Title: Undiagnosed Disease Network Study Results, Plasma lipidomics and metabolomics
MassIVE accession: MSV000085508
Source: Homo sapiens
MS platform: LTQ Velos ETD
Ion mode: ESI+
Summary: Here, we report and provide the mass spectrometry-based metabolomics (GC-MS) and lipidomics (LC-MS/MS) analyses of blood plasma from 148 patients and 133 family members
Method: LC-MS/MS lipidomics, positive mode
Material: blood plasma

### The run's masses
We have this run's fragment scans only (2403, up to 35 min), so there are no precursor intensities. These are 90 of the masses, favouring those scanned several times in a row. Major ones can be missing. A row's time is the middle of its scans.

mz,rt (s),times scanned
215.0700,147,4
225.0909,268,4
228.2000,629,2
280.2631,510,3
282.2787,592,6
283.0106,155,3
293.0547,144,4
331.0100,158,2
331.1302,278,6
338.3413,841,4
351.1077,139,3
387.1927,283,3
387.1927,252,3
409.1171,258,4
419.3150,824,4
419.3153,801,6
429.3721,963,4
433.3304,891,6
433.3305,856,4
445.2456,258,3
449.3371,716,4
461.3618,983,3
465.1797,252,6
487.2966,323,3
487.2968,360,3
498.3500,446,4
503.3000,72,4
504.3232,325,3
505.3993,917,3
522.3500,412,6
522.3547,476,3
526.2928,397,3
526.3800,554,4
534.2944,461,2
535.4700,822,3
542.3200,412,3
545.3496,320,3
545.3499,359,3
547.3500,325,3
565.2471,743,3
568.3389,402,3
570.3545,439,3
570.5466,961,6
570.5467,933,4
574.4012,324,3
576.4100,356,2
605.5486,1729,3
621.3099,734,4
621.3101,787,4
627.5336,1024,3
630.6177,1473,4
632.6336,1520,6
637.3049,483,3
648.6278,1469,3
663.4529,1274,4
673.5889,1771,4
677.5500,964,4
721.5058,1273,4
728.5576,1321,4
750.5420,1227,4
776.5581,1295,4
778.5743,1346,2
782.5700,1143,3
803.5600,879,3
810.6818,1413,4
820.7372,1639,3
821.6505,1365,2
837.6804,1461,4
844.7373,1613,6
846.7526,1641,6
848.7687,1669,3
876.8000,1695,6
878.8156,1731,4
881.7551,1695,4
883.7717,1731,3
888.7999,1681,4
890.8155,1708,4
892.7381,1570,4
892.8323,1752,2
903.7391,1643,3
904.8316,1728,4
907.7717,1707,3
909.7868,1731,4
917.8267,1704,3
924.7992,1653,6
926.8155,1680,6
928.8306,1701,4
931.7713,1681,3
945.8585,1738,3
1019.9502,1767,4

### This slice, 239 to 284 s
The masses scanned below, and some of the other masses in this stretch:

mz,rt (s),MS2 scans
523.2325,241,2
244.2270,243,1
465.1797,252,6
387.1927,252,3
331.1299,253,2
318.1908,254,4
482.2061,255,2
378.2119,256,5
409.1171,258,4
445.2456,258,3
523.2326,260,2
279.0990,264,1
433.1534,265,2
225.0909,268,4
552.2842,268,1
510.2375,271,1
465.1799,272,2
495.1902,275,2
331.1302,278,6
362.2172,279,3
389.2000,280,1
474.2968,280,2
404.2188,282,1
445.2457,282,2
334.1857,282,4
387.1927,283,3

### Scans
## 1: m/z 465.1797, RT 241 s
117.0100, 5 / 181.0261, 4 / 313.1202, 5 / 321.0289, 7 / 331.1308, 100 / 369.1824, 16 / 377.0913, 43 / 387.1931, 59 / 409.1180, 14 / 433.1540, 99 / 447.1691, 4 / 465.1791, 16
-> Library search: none. Formula candidates: C20H35O8P2+, score 0.60. The first would be C20H34O8P2 as [M+H]+. If C20H35O8P2+: fragments: 447.1691 C20H33O7P2+, 433.1540 C19H31O7P2+, 409.1180 C16H27O8P2+, 377.0913 C15H23O7P2+, 369.1824 C19H30O5P+, 321.0289 C11H15O7P2+, 313.1202 C15H22O5P+, 181.0261 C5H10O5P+. Precursor loses CH4O to 433.1540, C4H8 to 409.1180.

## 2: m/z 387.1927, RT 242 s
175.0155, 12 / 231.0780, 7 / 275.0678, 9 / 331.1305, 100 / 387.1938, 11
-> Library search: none. Formula candidates: C19H32O6P+, score 0.53; C24H28NaO3+, score 0.08. The first would be C19H31O6P as [M+H]+. If C19H32O6P+: assigned ions: 331.1305 C15H24O6P+, 275.0678 C11H16O6P+, 231.0780 C10H16O4P+, 175.0155 C6H8O4P+. Precursor loses C4H8 to 331.1305.

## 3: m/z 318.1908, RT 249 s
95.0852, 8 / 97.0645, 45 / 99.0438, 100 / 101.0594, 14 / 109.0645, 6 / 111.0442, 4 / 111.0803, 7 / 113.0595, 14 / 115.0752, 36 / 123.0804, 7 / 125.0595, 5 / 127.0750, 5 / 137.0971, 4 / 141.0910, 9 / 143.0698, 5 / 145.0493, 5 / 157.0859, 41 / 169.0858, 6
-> C15H28NO6+; most likely C15H24O6 as [M+NH4]+. No structure assigned. Estimated probability 0.88.
Annotated peaks: m/z 95.0852 C7H11+; m/z 97.0645 C6H9O+; m/z 99.0438 C5H7O2+; m/z 101.0594 C5H9O2+; m/z 109.0645 C7H9O+; m/z 111.0442 C6H7O2+; m/z 111.0803 C7H11O+; m/z 113.0595 C6H9O2+; m/z 115.0752 C6H11O2+; m/z 123.0804 C8H11O+; m/z 125.0595 C7H9O2+; m/z 127.0750 C7H11O2+; m/z 141.0910 C8H13O2+; m/z 143.0698 C7H11O3+; m/z 145.0493 C6H9O4+; m/z 157.0859 C8H13O3+; m/z 169.0858 C9H13O3+
Chance of each structure for C15H24O6 [M+NH4]+: CC=COC1C(C2COC(C)(C)O2)OC2OC(C)(C)OC21: 11%; not listed: 89%

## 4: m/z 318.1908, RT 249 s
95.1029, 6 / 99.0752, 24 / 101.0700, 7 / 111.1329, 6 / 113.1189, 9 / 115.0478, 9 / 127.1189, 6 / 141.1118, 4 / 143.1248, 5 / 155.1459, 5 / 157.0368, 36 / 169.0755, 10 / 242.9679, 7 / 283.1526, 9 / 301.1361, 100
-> Ion formula C15H28NO6+; adduct and structure open. A better scan would help confirm this. Much of the strong signal is not assigned to this ion.

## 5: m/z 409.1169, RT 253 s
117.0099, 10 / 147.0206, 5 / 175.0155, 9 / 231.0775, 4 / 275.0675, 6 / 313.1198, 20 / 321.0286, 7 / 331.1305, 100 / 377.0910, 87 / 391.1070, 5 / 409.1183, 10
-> Likely metal adduct ion. Estimated probability 0.80.

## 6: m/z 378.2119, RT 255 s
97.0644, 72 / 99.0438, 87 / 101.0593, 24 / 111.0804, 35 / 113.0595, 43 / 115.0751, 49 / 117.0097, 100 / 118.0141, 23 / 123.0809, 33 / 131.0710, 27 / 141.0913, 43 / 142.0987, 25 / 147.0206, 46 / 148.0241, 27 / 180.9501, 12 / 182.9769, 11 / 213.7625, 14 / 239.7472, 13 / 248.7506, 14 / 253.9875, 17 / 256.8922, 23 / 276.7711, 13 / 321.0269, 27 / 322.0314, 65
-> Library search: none. No formula scored well. Fragments with one fitting formula: 141.0913 C8H13O2+, 131.0710 C6H11O3+, 123.0809 C8H11O+, 115.0751 C6H11O2+, 113.0595 C6H9O2+, 111.0804 C7H11O+.

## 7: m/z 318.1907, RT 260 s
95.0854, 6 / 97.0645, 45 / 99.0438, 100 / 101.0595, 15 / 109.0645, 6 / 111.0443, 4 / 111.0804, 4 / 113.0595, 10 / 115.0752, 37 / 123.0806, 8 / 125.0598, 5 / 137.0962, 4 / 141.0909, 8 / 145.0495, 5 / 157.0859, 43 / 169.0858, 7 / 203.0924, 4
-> C15H28NO6+; most likely C15H24O6 as [M+NH4]+. No structure assigned. Estimated probability 0.87.
Annotated peaks: m/z 95.0854 C7H11+; m/z 97.0645 C6H9O+; m/z 99.0438 C5H7O2+; m/z 101.0595 C5H9O2+; m/z 109.0645 C7H9O+; m/z 111.0443 C6H7O2+; m/z 111.0804 C7H11O+; m/z 113.0595 C6H9O2+; m/z 115.0752 C6H11O2+; m/z 123.0806 C8H11O+; m/z 125.0598 C7H9O2+; m/z 137.0962 C9H13O+; m/z 141.0909 C8H13O2+; m/z 145.0495 C6H9O4+; m/z 157.0859 C8H13O3+; m/z 169.0858 C9H13O3+
Chance of each structure for C15H24O6 [M+NH4]+: CC=COC1C(C2COC(C)(C)O2)OC2OC(C)(C)OC21: 11%; not listed: 89%

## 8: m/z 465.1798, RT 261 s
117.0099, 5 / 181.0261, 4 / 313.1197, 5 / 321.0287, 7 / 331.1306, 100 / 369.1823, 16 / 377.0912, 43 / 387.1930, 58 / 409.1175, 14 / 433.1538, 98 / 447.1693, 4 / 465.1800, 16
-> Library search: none. Formula candidates: C20H35O8P2+, score 0.64. The first would be C20H34O8P2 as [M+H]+. If C20H35O8P2+: fragments: 447.1693 C20H33O7P2+, 433.1538 C19H31O7P2+, 409.1175 C16H27O8P2+, 377.0912 C15H23O7P2+, 369.1823 C19H30O5P+, 321.0287 C11H15O7P2+, 313.1197 C15H22O5P+, 181.0261 C5H10O5P+. Precursor loses CH4O to 433.1538, C4H8 to 409.1175.

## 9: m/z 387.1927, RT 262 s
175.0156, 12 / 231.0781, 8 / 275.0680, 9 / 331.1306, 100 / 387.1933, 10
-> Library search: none. Formula candidates: C19H32O6P+, score 0.55; C24H28NaO3+, score 0.09. The first would be C19H31O6P as [M+H]+. If C19H32O6P+: fragment formulas: 331.1306 C15H24O6P+, 275.0680 C11H16O6P+, 231.0781 C10H16O4P+, 175.0156 C6H8O4P+. Precursor loses C4H8 to 331.1306.

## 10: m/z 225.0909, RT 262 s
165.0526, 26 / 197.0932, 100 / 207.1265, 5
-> Ion formula C15H13O2+; adduct and structure open. A better scan would help confirm this.

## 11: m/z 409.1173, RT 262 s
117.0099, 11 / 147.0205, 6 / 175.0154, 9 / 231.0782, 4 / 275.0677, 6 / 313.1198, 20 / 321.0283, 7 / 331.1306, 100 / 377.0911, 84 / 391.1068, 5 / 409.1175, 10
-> Likely metal adduct ion. Estimated probability 0.80.

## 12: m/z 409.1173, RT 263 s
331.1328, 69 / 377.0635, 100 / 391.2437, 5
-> Likely metal adduct ion. A better scan would help confirm this. Estimated probability 0.79.

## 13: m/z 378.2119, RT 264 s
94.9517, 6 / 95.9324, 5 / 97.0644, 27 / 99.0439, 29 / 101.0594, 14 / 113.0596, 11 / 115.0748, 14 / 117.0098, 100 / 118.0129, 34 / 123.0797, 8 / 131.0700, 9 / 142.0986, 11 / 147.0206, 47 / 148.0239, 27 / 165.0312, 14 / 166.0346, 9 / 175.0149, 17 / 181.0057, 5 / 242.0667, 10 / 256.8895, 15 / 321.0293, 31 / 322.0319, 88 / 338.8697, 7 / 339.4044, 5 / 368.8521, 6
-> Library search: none. No formula scored well. Fragments with one fitting formula: 131.0700 C6H11O3+, 113.0596 C6H9O2+, 99.0439 C5H7O2+.

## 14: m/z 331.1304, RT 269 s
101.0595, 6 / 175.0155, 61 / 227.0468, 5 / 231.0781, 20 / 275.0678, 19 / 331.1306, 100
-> Tentative composition C15H24O6P+. Estimated probability 0.50.
Annotated peaks: m/z 101.0595 C5H9O2+; m/z 175.0155 C6H8O4P+; m/z 227.0468 C10H12O4P+; m/z 231.0781 C10H16O4P+; m/z 275.0678 C11H16O6P+ (loss of C4H8); m/z 331.1306 C15H24O6P+ precursor
Chance of each structure for C15H23O6P [M+H]+: CCCCOP(=O)(OCC1(CO)COC1)Oc1ccccc1 (in silico): 15%; not listed: 85%

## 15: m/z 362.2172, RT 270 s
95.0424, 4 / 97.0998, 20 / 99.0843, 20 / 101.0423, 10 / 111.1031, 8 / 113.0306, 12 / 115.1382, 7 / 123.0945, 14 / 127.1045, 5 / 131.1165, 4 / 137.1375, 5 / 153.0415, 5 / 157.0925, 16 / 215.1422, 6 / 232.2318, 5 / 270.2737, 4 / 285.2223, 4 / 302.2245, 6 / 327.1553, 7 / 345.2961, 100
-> Ion formula C17H32NO7+; adduct and structure open. A better scan would help confirm this. Much of the strong signal is not assigned to this ion.

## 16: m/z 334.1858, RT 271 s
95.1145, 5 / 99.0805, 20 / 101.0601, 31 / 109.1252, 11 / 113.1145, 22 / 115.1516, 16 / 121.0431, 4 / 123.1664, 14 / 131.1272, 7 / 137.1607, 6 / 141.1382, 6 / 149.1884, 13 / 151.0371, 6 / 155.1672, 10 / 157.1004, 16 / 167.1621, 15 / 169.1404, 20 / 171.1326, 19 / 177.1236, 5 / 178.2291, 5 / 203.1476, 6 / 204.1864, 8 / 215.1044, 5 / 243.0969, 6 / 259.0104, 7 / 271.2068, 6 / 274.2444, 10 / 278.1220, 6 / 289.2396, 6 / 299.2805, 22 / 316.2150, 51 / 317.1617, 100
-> Ion formula C15H28NO7+; adduct and structure open. A better scan would help confirm this.

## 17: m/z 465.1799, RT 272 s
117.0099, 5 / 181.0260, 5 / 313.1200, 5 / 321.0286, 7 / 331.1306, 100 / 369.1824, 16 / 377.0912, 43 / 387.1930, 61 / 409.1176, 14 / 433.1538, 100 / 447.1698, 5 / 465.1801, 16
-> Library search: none. Formula candidates: C20H35O8P2+, score 0.60. The first would be C20H34O8P2 as [M+H]+. If C20H35O8P2+: fragment formulas: 447.1698 C20H33O7P2+, 433.1538 C19H31O7P2+, 409.1176 C16H27O8P2+, 377.0912 C15H23O7P2+, 369.1824 C19H30O5P+, 321.0286 C11H15O7P2+, 313.1200 C15H22O5P+, 181.0260 C5H10O5P+. Precursor loses CH4O to 433.1538, C4H8 to 409.1176.

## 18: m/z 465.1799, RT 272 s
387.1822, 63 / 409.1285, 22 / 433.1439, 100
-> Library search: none. Formula candidates: C21H29N4O6S+, score 0.24.

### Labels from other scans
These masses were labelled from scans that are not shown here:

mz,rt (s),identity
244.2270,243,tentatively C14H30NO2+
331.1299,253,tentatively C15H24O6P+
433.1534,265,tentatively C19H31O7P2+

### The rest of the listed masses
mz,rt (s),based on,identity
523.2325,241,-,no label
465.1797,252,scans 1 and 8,no label
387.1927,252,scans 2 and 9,no label
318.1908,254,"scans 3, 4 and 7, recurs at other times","probably C15H24O6 [M+NH4]+ (perhaps background, or a peak's tail)"
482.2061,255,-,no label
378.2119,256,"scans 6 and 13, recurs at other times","no label (perhaps background, or a peak's tail)"
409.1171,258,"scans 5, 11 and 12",probably a metal adduct ion
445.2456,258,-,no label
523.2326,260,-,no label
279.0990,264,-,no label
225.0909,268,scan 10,probably C15H13O2+
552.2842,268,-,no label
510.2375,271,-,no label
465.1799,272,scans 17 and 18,no label
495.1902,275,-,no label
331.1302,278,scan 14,tentatively C15H24O6P+
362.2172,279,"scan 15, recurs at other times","probably C17H32NO7+ (the spectrum may be mixed) (perhaps background, or a peak's tail)"
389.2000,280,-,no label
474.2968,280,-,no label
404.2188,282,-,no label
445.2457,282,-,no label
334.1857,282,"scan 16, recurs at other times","probably C15H28NO7+ (perhaps background, or a peak's tail)"
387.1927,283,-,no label